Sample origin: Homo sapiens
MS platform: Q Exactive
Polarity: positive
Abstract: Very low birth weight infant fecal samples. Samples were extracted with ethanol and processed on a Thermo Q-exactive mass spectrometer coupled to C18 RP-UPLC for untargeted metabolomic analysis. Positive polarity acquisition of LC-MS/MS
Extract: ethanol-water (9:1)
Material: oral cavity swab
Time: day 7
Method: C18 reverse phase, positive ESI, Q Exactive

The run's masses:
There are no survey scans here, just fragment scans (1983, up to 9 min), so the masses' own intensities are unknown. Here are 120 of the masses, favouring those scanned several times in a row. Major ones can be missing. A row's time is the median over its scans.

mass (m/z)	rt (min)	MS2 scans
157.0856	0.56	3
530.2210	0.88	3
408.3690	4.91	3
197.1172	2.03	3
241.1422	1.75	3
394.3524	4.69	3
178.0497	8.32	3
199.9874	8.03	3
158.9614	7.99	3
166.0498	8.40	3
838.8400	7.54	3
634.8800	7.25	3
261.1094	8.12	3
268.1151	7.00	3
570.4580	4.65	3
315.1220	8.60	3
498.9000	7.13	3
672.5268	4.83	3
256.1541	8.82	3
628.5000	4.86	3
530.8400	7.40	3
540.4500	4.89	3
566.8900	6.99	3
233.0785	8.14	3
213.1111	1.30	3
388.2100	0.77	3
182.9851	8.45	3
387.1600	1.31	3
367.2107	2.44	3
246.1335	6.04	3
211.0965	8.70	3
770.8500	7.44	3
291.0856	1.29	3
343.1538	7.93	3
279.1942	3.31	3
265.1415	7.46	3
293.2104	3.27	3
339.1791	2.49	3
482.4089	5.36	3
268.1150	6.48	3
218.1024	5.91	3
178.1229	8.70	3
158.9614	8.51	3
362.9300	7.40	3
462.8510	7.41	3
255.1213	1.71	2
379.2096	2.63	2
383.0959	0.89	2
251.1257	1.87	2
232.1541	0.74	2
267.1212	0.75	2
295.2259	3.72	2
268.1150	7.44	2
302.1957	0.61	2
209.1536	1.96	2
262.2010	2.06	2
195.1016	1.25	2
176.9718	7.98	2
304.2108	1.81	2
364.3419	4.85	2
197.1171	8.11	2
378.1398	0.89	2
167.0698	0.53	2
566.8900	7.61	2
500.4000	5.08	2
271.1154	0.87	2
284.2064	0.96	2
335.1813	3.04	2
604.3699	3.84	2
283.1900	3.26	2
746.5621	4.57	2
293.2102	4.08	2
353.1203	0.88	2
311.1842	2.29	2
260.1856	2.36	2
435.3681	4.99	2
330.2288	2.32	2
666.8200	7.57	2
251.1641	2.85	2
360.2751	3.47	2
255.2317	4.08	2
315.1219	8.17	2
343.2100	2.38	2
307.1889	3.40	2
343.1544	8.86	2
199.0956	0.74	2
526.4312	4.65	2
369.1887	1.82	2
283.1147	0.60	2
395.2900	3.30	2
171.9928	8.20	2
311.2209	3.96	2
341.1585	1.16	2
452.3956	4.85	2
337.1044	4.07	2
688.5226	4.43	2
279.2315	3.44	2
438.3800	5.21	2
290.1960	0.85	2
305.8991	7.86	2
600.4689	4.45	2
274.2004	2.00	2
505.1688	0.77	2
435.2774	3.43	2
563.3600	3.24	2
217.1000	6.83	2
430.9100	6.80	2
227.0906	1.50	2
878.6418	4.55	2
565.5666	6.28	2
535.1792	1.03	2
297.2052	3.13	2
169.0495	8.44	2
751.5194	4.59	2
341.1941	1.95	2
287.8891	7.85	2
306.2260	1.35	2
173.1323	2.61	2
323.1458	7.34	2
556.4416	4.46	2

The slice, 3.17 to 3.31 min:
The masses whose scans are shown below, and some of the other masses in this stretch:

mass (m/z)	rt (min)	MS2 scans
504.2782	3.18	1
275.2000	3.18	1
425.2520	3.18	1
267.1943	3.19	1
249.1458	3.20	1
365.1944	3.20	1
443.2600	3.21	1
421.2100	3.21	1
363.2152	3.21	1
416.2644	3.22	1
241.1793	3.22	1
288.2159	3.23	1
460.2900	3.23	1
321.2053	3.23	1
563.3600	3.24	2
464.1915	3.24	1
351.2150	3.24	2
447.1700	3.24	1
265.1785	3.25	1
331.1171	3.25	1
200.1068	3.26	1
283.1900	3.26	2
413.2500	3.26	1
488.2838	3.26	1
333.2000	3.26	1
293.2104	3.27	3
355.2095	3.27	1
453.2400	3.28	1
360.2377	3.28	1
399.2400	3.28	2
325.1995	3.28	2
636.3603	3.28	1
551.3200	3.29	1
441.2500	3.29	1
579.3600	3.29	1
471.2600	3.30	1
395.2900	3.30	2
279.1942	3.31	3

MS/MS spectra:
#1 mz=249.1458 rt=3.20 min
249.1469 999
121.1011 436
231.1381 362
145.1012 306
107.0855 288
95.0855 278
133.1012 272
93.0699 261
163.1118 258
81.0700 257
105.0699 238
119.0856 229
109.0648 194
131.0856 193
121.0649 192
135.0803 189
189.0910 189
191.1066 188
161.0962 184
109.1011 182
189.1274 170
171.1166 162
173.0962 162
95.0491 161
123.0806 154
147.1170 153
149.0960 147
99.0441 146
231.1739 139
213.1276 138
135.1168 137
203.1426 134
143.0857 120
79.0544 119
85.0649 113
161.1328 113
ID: Best ion formula, uncertain: C13H22NaO3+. Confidence 0.56.
Assigned peaks:
79.0544 C6H7+
81.0700 C6H9+
85.0649 C5H9O+
93.0699 C7H9+
95.0491 C6H7O+
95.0855 C7H11+
99.0441 C5H7O2+
105.0699 C8H9+
107.0855 C8H11+
109.0648 C7H9O+
109.1011 C8H13+
119.0856 C9H11+
121.0649 C8H9O+
131.0856 C10H11+
135.1168 C10H15+
143.0857 C11H11+
145.1012 C11H13+
147.1170 C11H15+
161.0962 C11H13O+
161.1328 C12H17+
163.1118 C11H15O+
171.1166 C13H15+
189.1274 C13H17O+
249.1469 C13H22NaO3+ (precursor)

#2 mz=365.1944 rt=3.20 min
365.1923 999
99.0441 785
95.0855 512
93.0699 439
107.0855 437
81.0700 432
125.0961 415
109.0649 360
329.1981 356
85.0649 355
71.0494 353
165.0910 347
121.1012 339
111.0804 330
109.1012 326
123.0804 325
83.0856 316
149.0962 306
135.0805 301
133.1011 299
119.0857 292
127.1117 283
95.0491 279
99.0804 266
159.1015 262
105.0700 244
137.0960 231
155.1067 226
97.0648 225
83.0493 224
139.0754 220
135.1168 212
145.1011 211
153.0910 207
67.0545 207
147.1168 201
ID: Best ion formula, uncertain: C18H30NaO6+. This scan alone may not settle the call. Confidence 0.60.
Assigned peaks:
67.0545 C5H7+
71.0494 C4H7O+
81.0700 C6H9+
83.0493 C5H7O+
83.0856 C6H11+
85.0649 C5H9O+
93.0699 C7H9+
95.0491 C6H7O+
95.0855 C7H11+
97.0648 C6H9O+
99.0441 C5H7O2+
99.0804 C6H11O+
105.0700 C8H9+
107.0855 C8H11+
109.0649 C7H9O+
109.1012 C8H13+
111.0804 C7H11O+
119.0857 C9H11+
127.1117 C8H15O+
135.1168 C10H15+
137.0960 C9H13O+
139.0754 C8H11O2+
145.1011 C11H13+
147.1168 C11H15+
153.0910 C9H13O2+
155.1067 C9H15O2+
159.1015 C8H15O3+
165.0910 C10H13O2+
365.1923 C18H30NaO6+ (precursor)

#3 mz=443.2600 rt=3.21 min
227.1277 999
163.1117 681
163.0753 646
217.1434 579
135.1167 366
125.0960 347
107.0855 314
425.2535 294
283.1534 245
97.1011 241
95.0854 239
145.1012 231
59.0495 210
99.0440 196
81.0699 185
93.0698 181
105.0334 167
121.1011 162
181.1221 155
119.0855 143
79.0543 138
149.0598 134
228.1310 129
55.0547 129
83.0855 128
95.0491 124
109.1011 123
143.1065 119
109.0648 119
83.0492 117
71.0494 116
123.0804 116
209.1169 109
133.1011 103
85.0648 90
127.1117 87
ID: Best ion formula, uncertain: C21H40NaO8+. Another ion of the same compound would help confirm this. Confidence 0.50.
Assigned peaks:
55.0547 C4H7+
59.0495 C3H7O+
71.0494 C4H7O+
79.0543 C6H7+
81.0699 C6H9+
83.0492 C5H7O+
83.0855 C6H11+
85.0648 C5H9O+
93.0698 C7H9+
95.0491 C6H7O+
95.0854 C7H11+
97.1011 C7H13+
99.0440 C5H7O2+
105.0334 C7H5O+
107.0855 C8H11+
109.0648 C7H9O+
109.1011 C8H13+
119.0855 C9H11+
127.1117 C8H15O+
135.1167 C10H15+
143.1065 C8H15O2+
145.1012 C11H13+
149.0598 C9H9O2+
163.0753 C10H11O2+
163.1117 C11H15O+
181.1221 C11H17O2+
209.1169 C12H17O3+
217.1434 C11H21O4+
227.1277 C12H19O4+

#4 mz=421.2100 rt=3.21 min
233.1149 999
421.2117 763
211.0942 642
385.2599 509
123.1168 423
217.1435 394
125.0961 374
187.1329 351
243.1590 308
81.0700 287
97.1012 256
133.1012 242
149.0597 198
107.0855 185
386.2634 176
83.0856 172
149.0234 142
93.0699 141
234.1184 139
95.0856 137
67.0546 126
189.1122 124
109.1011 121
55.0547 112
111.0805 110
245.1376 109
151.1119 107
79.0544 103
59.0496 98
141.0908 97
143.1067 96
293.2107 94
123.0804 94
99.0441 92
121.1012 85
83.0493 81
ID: Low-mass fragments fit 151.1119 C10H15O+, 143.1067 C8H15O2+, 123.1168 C9H15+, 111.0805 C7H11O+, 109.1011 C8H13+, 107.0855 C8H11+, 99.0441 C5H7O2+, 97.1012 C7H13+, 95.0856 C7H11+, 93.0699 C7H9+, 83.0856 C6H11+, 83.0493 C5H7O+, 81.0700 C6H9+, 79.0544 C6H7+, 67.0546 C5H7+, 59.0496 C3H7O+, 55.0547 C4H7+.

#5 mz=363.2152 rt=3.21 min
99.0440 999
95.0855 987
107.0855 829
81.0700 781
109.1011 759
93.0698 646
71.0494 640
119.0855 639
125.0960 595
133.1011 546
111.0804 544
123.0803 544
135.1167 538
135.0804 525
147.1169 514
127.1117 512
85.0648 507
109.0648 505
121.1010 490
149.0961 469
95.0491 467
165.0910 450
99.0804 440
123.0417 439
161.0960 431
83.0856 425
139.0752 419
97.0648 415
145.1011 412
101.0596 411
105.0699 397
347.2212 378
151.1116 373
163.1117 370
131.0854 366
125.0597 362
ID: Best ion formula, uncertain: C21H31O5+. Confidence 0.74.
Assigned peaks:
71.0494 C4H7O+
81.0700 C6H9+
83.0856 C6H11+
85.0648 C5H9O+
93.0698 C7H9+
95.0491 C6H7O+
95.0855 C7H11+
97.0648 C6H9O+
99.0440 C5H7O2+
99.0804 C6H11O+
101.0596 C5H9O2+
105.0699 C8H9+
107.0855 C8H11+
109.0648 C7H9O+
109.1011 C8H13+
111.0804 C7H11O+
119.0855 C9H11+
125.0597 C7H9O2+
127.1117 C8H15O+
131.0854 C10H11+
135.1167 C10H15+
139.0752 C8H11O2+
145.1011 C11H13+
147.1169 C11H15+
151.1116 C10H15O+
161.0960 C11H13O+
163.1117 C11H15O+
165.0910 C10H13O2+

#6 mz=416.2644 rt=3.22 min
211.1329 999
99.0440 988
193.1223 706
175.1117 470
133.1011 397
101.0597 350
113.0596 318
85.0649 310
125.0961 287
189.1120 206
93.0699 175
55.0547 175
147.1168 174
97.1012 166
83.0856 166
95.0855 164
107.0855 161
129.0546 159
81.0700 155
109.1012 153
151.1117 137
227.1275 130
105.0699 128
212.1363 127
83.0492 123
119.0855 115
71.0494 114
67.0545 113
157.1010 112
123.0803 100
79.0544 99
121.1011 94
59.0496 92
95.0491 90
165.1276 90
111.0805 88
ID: C21H38NO7+; most likely C21H34O7 as [M+NH4]+. No structure assigned. Confidence 0.97.
Assigned peaks:
55.0547 C4H7+
59.0496 C3H7O+
67.0545 C5H7+
71.0494 C4H7O+
79.0544 C6H7+
81.0700 C6H9+
83.0492 C5H7O+
83.0856 C6H11+
85.0649 C5H9O+
93.0699 C7H9+
95.0491 C6H7O+
95.0855 C7H11+
97.1012 C7H13+
99.0440 C5H7O2+
101.0597 C5H9O2+
105.0699 C8H9+
107.0855 C8H11+
109.1012 C8H13+
111.0805 C7H11O+
113.0596 C6H9O2+
119.0855 C9H11+
129.0546 C6H9O3+
147.1168 C11H15+
151.1117 C10H15O+
157.1010 C12H13+
165.1276 C11H17O+
175.1117 C12H15O+
189.1120 C9H17O4+
193.1223 C12H17O2+
211.1329 C12H19O3+
227.1275 C12H19O4+

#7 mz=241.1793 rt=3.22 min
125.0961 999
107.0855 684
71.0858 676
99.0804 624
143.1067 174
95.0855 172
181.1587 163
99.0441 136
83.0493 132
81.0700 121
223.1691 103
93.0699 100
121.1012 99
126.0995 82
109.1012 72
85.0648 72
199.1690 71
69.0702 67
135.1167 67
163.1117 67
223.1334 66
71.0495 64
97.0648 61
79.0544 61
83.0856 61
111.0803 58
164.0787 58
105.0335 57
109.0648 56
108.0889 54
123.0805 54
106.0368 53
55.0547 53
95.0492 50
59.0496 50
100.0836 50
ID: C14H25O3+; most likely C14H24O3 as [M+H]+. No structure assigned. Confidence 0.81.
Assigned peaks:
55.0547 C4H7+
59.0496 C3H7O+
69.0702 C5H9+
71.0495 C4H7O+
71.0858 C5H11+
79.0544 C6H7+
81.0700 C6H9+
83.0493 C5H7O+
83.0856 C6H11+
85.0648 C5H9O+
93.0699 C7H9+
95.0492 C6H7O+
95.0855 C7H11+
97.0648 C6H9O+
99.0441 C5H7O2+
99.0804 C6H11O+
105.0335 C7H5O+
107.0855 C8H11+
109.0648 C7H9O+
109.1012 C8H13+
111.0803 C7H11O+
135.1167 C10H15+
143.1067 C8H15O2+ (C6H10O lost)
163.1117 C11H15O+
181.1587 C12H21O+ (C2H4O2 lost)
199.1690 C12H23O2+ (C2H2O lost)
223.1691 C14H23O2+ (H2O lost)

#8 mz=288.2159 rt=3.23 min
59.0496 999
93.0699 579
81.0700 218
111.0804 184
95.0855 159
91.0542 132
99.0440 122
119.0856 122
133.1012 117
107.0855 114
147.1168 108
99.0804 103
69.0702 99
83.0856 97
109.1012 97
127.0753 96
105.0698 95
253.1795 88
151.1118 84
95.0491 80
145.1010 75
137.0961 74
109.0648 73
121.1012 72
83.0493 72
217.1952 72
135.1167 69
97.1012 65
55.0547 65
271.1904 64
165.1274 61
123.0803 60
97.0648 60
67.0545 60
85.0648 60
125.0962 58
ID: C15H30NO4+; most likely C15H26O4 as [M+NH4]+. No structure assigned. Confidence 0.99.
Assigned peaks:
55.0547 C4H7+
59.0496 C3H7O+
67.0545 C5H7+
69.0702 C5H9+
81.0700 C6H9+
83.0493 C5H7O+
83.0856 C6H11+
85.0648 C5H9O+
91.0542 C7H7+
93.0699 C7H9+
95.0491 C6H7O+
95.0855 C7H11+
97.0648 C6H9O+
97.1012 C7H13+
99.0440 C5H7O2+
99.0804 C6H11O+
105.0698 C8H9+
107.0855 C8H11+
109.0648 C7H9O+
109.1012 C8H13+
111.0804 C7H11O+
119.0856 C9H11+
127.0753 C7H11O2+
135.1167 C10H15+
137.0961 C9H13O+
145.1010 C11H13+
147.1168 C11H15+
151.1118 C10H15O+
253.1795 C15H25O3+ (H2O + NH3 lost)
271.1904 C15H27O4+ (NH3 lost)

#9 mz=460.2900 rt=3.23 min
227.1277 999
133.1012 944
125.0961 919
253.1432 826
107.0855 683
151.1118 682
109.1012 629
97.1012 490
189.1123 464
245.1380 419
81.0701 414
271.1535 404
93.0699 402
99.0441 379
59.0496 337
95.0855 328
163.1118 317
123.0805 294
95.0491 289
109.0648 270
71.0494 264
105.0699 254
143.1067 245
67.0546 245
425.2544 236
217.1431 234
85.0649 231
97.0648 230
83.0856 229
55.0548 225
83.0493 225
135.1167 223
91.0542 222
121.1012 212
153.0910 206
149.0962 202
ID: C23H42NO8+; most likely C23H38O8 as [M+NH4]+. No structure assigned. Confidence 0.92.
Assigned peaks:
55.0548 C4H7+
59.0496 C3H7O+
67.0546 C5H7+
71.0494 C4H7O+
81.0701 C6H9+
83.0493 C5H7O+
83.0856 C6H11+
85.0649 C5H9O+
91.0542 C7H7+
93.0699 C7H9+
95.0491 C6H7O+
95.0855 C7H11+
97.0648 C6H9O+
97.1012 C7H13+
99.0441 C5H7O2+
105.0699 C8H9+
107.0855 C8H11+
109.0648 C7H9O+
109.1012 C8H13+
135.1167 C10H15+
143.1067 C8H15O2+
151.1118 C10H15O+
153.0910 C9H13O2+
163.1118 C11H15O+
189.1123 C9H17O4+
217.1431 C11H21O4+
227.1277 C12H19O4+
245.1380 C12H21O5+
253.1432 C14H21O4+
271.1535 C14H23O5+
425.2544 C23H37O7+ (H2O + NH3 lost)

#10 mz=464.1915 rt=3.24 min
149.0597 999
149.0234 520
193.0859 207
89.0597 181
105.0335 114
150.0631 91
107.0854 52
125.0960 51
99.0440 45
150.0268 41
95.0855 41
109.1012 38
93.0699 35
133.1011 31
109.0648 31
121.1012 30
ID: C23H30NO9+; most likely C23H26O9 as [M+NH4]+. No structure assigned. Confidence 0.96. Likely class: Benzene and substituted derivatives.
Assigned peaks:
89.0597 C4H9O2+
95.0855 C7H11+
99.0440 C5H7O2+
105.0335 C7H5O+
107.0854 C8H11+
149.0234 C8H5O3+
149.0597 C9H9O2+
193.0859 C11H13O3+
Ranked candidates for C23H26O9 [M+NH4]+:
O=C(OCCOCCOC(=O)c1ccccc1C(=O)OCCOCCO)c1ccccc1 (in silico) 0.23
none of these 0.77

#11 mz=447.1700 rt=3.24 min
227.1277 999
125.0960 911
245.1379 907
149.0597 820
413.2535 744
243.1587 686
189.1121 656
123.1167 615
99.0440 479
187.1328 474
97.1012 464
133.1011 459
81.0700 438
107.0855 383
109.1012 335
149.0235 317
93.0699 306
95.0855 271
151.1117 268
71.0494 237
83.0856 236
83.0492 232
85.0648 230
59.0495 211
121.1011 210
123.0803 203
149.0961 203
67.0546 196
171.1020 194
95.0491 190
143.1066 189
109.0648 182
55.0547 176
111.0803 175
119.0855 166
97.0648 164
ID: Candidate ion formulas, none certain: C16H31O14+, score 0.78. The first would be C16H30O14 as [M+H]+. Under C16H31O14+: fragments: 245.1379 C12H21O5+, 243.1587 C13H23O4+, 227.1277 C12H19O4+, 189.1121 C9H17O4+, 187.1328 C10H19O3+, 171.1020 C9H15O3+, 151.1117 C10H15O+, 149.0597 C9H9O2+, 149.0235 C8H5O3+, 143.1066 C8H15O2+, 123.1167 C9H15+, 119.0855 C9H11+, 111.0803 C7H11O+, 109.1012 C8H13+, 109.0648 C7H9O+, 107.0855 C8H11+, 99.0440 C5H7O2+, 97.1012 C7H13+, 97.0648 C6H9O+, 95.0855 C7H11+, 95.0491 C6H7O+, 93.0699 C7H9+, 85.0648 C5H9O+, 83.0856 C6H11+, 83.0492 C5H7O+, 81.0700 C6H9+, 71.0494 C4H7O+, 67.0546 C5H7+, 59.0495 C3H7O+, 55.0547 C4H7+.

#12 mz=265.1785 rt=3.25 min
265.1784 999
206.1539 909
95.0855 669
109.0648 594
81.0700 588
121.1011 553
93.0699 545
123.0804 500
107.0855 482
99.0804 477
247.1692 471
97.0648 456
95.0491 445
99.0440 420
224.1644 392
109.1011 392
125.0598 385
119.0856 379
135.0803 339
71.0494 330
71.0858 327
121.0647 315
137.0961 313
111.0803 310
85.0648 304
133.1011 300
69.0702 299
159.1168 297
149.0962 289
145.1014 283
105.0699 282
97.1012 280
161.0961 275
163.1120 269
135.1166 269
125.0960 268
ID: Best ion formula, uncertain: C16H25O3+. Confidence 0.77.
Assigned peaks:
69.0702 C5H9+
71.0494 C4H7O+
71.0858 C5H11+
81.0700 C6H9+
85.0648 C5H9O+
93.0699 C7H9+
95.0491 C6H7O+
95.0855 C7H11+
97.0648 C6H9O+
97.1012 C7H13+
99.0440 C5H7O2+
99.0804 C6H11O+
105.0699 C8H9+
107.0855 C8H11+
109.0648 C7H9O+
109.1011 C8H13+
111.0803 C7H11O+
119.0856 C9H11+
121.0647 C8H9O+
125.0598 C7H9O2+
135.1166 C10H15+
137.0961 C9H13O+
145.1014 C11H13+
159.1168 C12H15+
161.0961 C11H13O+
163.1120 C11H15O+
247.1692 C16H23O2+ (H2O lost)
265.1784 C16H25O3+ (precursor)

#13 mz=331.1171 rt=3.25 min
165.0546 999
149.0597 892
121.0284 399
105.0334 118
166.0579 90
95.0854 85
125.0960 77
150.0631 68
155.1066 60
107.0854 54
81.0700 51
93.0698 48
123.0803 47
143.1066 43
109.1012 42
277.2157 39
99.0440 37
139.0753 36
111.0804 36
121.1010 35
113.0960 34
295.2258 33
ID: C18H19O6+; most likely C18H18O6 as [M+H]+. No structure assigned. Confidence 0.97. Likely class: Benzene and substituted derivatives.
Assigned peaks:
81.0700 C6H9+
93.0698 C7H9+
95.0854 C7H11+
105.0334 C7H5O+
107.0854 C8H11+
109.1012 C8H13+
121.0284 C7H5O2+
149.0597 C9H9O2+
165.0546 C9H9O3+
Ranked candidates for C18H18O6 [M+H]+:
O=C(OCCOCCOC(=O)c1ccc(O)cc1)c1ccccc1 (in silico) 0.15
O=C(OCCOCCOC(=O)c1ccccc1O)c1ccccc1 (in silico) 0.03
none of these 0.82

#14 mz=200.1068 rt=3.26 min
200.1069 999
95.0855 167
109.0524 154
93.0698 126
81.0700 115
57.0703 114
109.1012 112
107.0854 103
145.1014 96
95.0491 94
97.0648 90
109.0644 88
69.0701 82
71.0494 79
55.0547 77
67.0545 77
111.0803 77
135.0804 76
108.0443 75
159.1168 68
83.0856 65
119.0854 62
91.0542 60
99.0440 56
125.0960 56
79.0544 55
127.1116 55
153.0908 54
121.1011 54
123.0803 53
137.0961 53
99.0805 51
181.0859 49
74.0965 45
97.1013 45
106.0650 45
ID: Composition C13H14NO+; not identified further. Confidence 1.00.
Assigned peaks:
55.0547 C4H7+
57.0703 C4H9+
67.0545 C5H7+
69.0701 C5H9+
71.0494 C4H7O+
79.0544 C6H7+
81.0700 C6H9+
91.0542 C7H7+
93.0698 C7H9+
95.0491 C6H7O+
95.0855 C7H11+
97.0648 C6H9O+
106.0650 C7H8N+ (C6H6O lost)
107.0854 C8H11+ (C5H3NO lost)
108.0443 C6H6NO+ (C7H8 lost)
109.0524 C6H7NO+•
109.0644 C7H9O+ (C6H5N lost)
111.0803 C7H11O+ (C6H3N lost)
119.0854 C9H11+ (C4H3NO lost)
145.1014 C11H13+ (C2HNO lost)
200.1069 C13H14NO+ (precursor)

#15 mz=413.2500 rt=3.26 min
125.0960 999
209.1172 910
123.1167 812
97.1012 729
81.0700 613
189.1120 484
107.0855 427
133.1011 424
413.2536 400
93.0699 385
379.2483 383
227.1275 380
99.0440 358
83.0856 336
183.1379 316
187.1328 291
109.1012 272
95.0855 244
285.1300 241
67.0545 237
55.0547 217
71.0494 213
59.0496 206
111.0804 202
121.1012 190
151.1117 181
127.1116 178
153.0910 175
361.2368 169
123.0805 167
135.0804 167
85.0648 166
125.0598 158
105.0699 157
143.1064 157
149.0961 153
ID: Low-mass fragments fit 125.0598 C7H9O2+, 123.1167 C9H15+, 109.1012 C8H13+, 107.0855 C8H11+, 105.0699 C8H9+, 97.1012 C7H13+, 95.0855 C7H11+, 93.0699 C7H9+, 85.0648 C5H9O+, 83.0856 C6H11+, 81.0700 C6H9+, 71.0494 C4H7O+, 67.0545 C5H7+, 59.0496 C3H7O+, 55.0547 C4H7+. Candidate ion formulas, none certain: C20H38NaO7+, score 0.12.

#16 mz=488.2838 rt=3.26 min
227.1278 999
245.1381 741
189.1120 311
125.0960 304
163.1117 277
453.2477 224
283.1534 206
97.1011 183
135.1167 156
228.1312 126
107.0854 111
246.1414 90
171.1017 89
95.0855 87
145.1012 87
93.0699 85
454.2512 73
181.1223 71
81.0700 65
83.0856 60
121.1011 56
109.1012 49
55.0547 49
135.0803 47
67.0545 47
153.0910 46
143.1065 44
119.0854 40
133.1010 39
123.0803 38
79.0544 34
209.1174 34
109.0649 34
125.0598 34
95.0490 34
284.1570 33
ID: Losses from the precursor: H2O + NH3 to 453.2477. Low-mass fragments fit 171.1017 C9H15O3+, 145.1012 C11H13+, 135.1167 C10H15+, 107.0854 C8H11+, 97.1011 C7H13+, 95.0855 C7H11+, 93.0699 C7H9+, 83.0856 C6H11+, 81.0700 C6H9+. Candidate ion formulas, none certain: C24H42NO9+, score 0.37.

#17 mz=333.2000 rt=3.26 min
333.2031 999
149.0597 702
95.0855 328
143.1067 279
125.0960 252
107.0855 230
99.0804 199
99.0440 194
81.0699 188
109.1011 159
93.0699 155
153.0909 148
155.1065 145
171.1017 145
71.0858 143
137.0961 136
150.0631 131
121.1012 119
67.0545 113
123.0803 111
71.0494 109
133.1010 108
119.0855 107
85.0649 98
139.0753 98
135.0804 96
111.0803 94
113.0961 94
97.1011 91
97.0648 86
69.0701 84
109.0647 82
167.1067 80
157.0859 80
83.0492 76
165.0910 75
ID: Low-mass fragments fit 137.0961 C9H13O+, 119.0855 C9H11+, 109.1011 C8H13+, 107.0855 C8H11+, 97.1011 C7H13+, 97.0648 C6H9O+, 95.0855 C7H11+, 93.0699 C7H9+, 85.0649 C5H9O+, 83.0492 C5H7O+, 81.0699 C6H9+, 71.0858 C5H11+, 71.0494 C4H7O+, 69.0701 C5H9+, 67.0545 C5H7+. Candidate ion formulas, none certain: C15H29N2O6+, score 0.14.

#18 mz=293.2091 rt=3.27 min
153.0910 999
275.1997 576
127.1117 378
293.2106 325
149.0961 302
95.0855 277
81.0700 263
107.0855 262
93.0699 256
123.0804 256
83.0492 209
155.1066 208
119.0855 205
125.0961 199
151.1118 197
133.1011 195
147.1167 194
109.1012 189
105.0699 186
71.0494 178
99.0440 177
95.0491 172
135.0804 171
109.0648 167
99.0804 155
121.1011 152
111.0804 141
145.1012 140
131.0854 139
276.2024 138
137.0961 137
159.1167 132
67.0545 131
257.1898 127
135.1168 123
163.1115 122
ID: Composition C18H29O3+; not identified further. Confidence 1.00.
Assigned peaks:
67.0545 C5H7+
71.0494 C4H7O+
81.0700 C6H9+
83.0492 C5H7O+
93.0699 C7H9+
95.0491 C6H7O+
95.0855 C7H11+
99.0440 C5H7O2+
99.0804 C6H11O+
105.0699 C8H9+
107.0855 C8H11+
109.0648 C7H9O+
109.1012 C8H13+
111.0804 C7H11O+
119.0855 C9H11+
127.1117 C8H15O+
131.0854 C10H11+
135.1168 C10H15+
137.0961 C9H13O+
145.1012 C11H13+
147.1167 C11H15+
151.1118 C10H15O+
153.0910 C9H13O2+
155.1066 C9H15O2+
159.1167 C12H15+
163.1115 C11H15O+
257.1898 C18H25O+ (2 H2O lost)
275.1997 C18H27O2+ (H2O lost)
293.2106 C18H29O3+ (precursor)

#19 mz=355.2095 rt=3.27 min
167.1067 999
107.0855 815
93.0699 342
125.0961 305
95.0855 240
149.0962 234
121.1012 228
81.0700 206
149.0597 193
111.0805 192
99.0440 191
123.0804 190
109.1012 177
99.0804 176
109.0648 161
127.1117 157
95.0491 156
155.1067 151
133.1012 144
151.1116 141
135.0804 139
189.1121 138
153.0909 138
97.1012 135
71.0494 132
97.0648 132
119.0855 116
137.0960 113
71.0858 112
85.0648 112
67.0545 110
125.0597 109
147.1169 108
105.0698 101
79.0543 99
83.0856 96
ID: C19H31O6+; most likely C19H30O6 as [M+H]+. No structure assigned. Confidence 0.85.
Assigned peaks:
67.0545 C5H7+
71.0494 C4H7O+
71.0858 C5H11+
79.0543 C6H7+
81.0700 C6H9+
83.0856 C6H11+
85.0648 C5H9O+
93.0699 C7H9+
95.0491 C6H7O+
95.0855 C7H11+
97.0648 C6H9O+
97.1012 C7H13+
99.0440 C5H7O2+
99.0804 C6H11O+
105.0698 C8H9+
107.0855 C8H11+
109.0648 C7H9O+
109.1012 C8H13+
111.0805 C7H11O+
119.0855 C9H11+
125.0597 C7H9O2+
127.1117 C8H15O+
137.0960 C9H13O+
147.1169 C11H15+
149.0597 C9H9O2+
151.1116 C10H15O+
153.0909 C9H13O2+
155.1067 C9H15O2+
167.1067 C10H15O2+
189.1121 C9H17O4+

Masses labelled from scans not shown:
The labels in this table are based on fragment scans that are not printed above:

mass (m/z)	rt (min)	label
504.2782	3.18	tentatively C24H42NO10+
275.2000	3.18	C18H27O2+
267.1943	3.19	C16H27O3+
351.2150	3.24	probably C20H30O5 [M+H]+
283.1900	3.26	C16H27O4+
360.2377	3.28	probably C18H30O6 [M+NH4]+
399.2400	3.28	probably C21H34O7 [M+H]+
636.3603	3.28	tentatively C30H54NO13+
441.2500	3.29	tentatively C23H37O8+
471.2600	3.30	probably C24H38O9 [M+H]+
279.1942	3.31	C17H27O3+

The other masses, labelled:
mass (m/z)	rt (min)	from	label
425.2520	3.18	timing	probably [M+H-H2O]+ of the molecule that gives 460.2900 (C23H38O8)
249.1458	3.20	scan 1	tentatively C13H22NaO3+
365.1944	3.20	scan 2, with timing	probably [M+Na]+ of the molecule that gives 360.2377 (C18H30O6)
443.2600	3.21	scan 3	tentatively C21H40NaO8+
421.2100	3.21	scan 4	unassigned
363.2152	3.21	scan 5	tentatively C21H31O5+
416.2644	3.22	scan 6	probably C21H34O7 [M+NH4]+
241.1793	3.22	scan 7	probably C14H24O3 [M+H]+
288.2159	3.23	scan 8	probably C15H26O4 [M+NH4]+
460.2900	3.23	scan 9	probably C23H38O8 [M+NH4]+
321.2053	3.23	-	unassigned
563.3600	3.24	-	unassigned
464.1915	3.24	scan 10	probably C23H26O9 [M+NH4]+
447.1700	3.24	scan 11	unassigned
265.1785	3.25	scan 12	tentatively C16H25O3+
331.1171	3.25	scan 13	probably C18H18O6 [M+H]+
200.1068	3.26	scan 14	C13H14NO+
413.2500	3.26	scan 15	unassigned
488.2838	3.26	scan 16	unassigned
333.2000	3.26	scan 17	unassigned
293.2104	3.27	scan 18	C18H29O3+
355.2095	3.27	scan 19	probably C19H30O6 [M+H]+
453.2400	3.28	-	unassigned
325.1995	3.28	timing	probably [M+H-H2O]+ of the molecule that gives 360.2377 (C18H30O6)
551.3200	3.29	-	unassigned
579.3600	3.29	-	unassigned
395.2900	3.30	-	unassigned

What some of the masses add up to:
- At 3.23 min, 2 masses probably come from one molecule, C23H38O8: 460.2900 [M+NH4]+ and 425.2520 [M+H-H2O]+.
- At 3.28 min, 3 masses probably come from one molecule, C18H30O6: 360.2377 [M+NH4]+, 365.1944 [M+Na]+ and 325.1995 [M+H-H2O]+.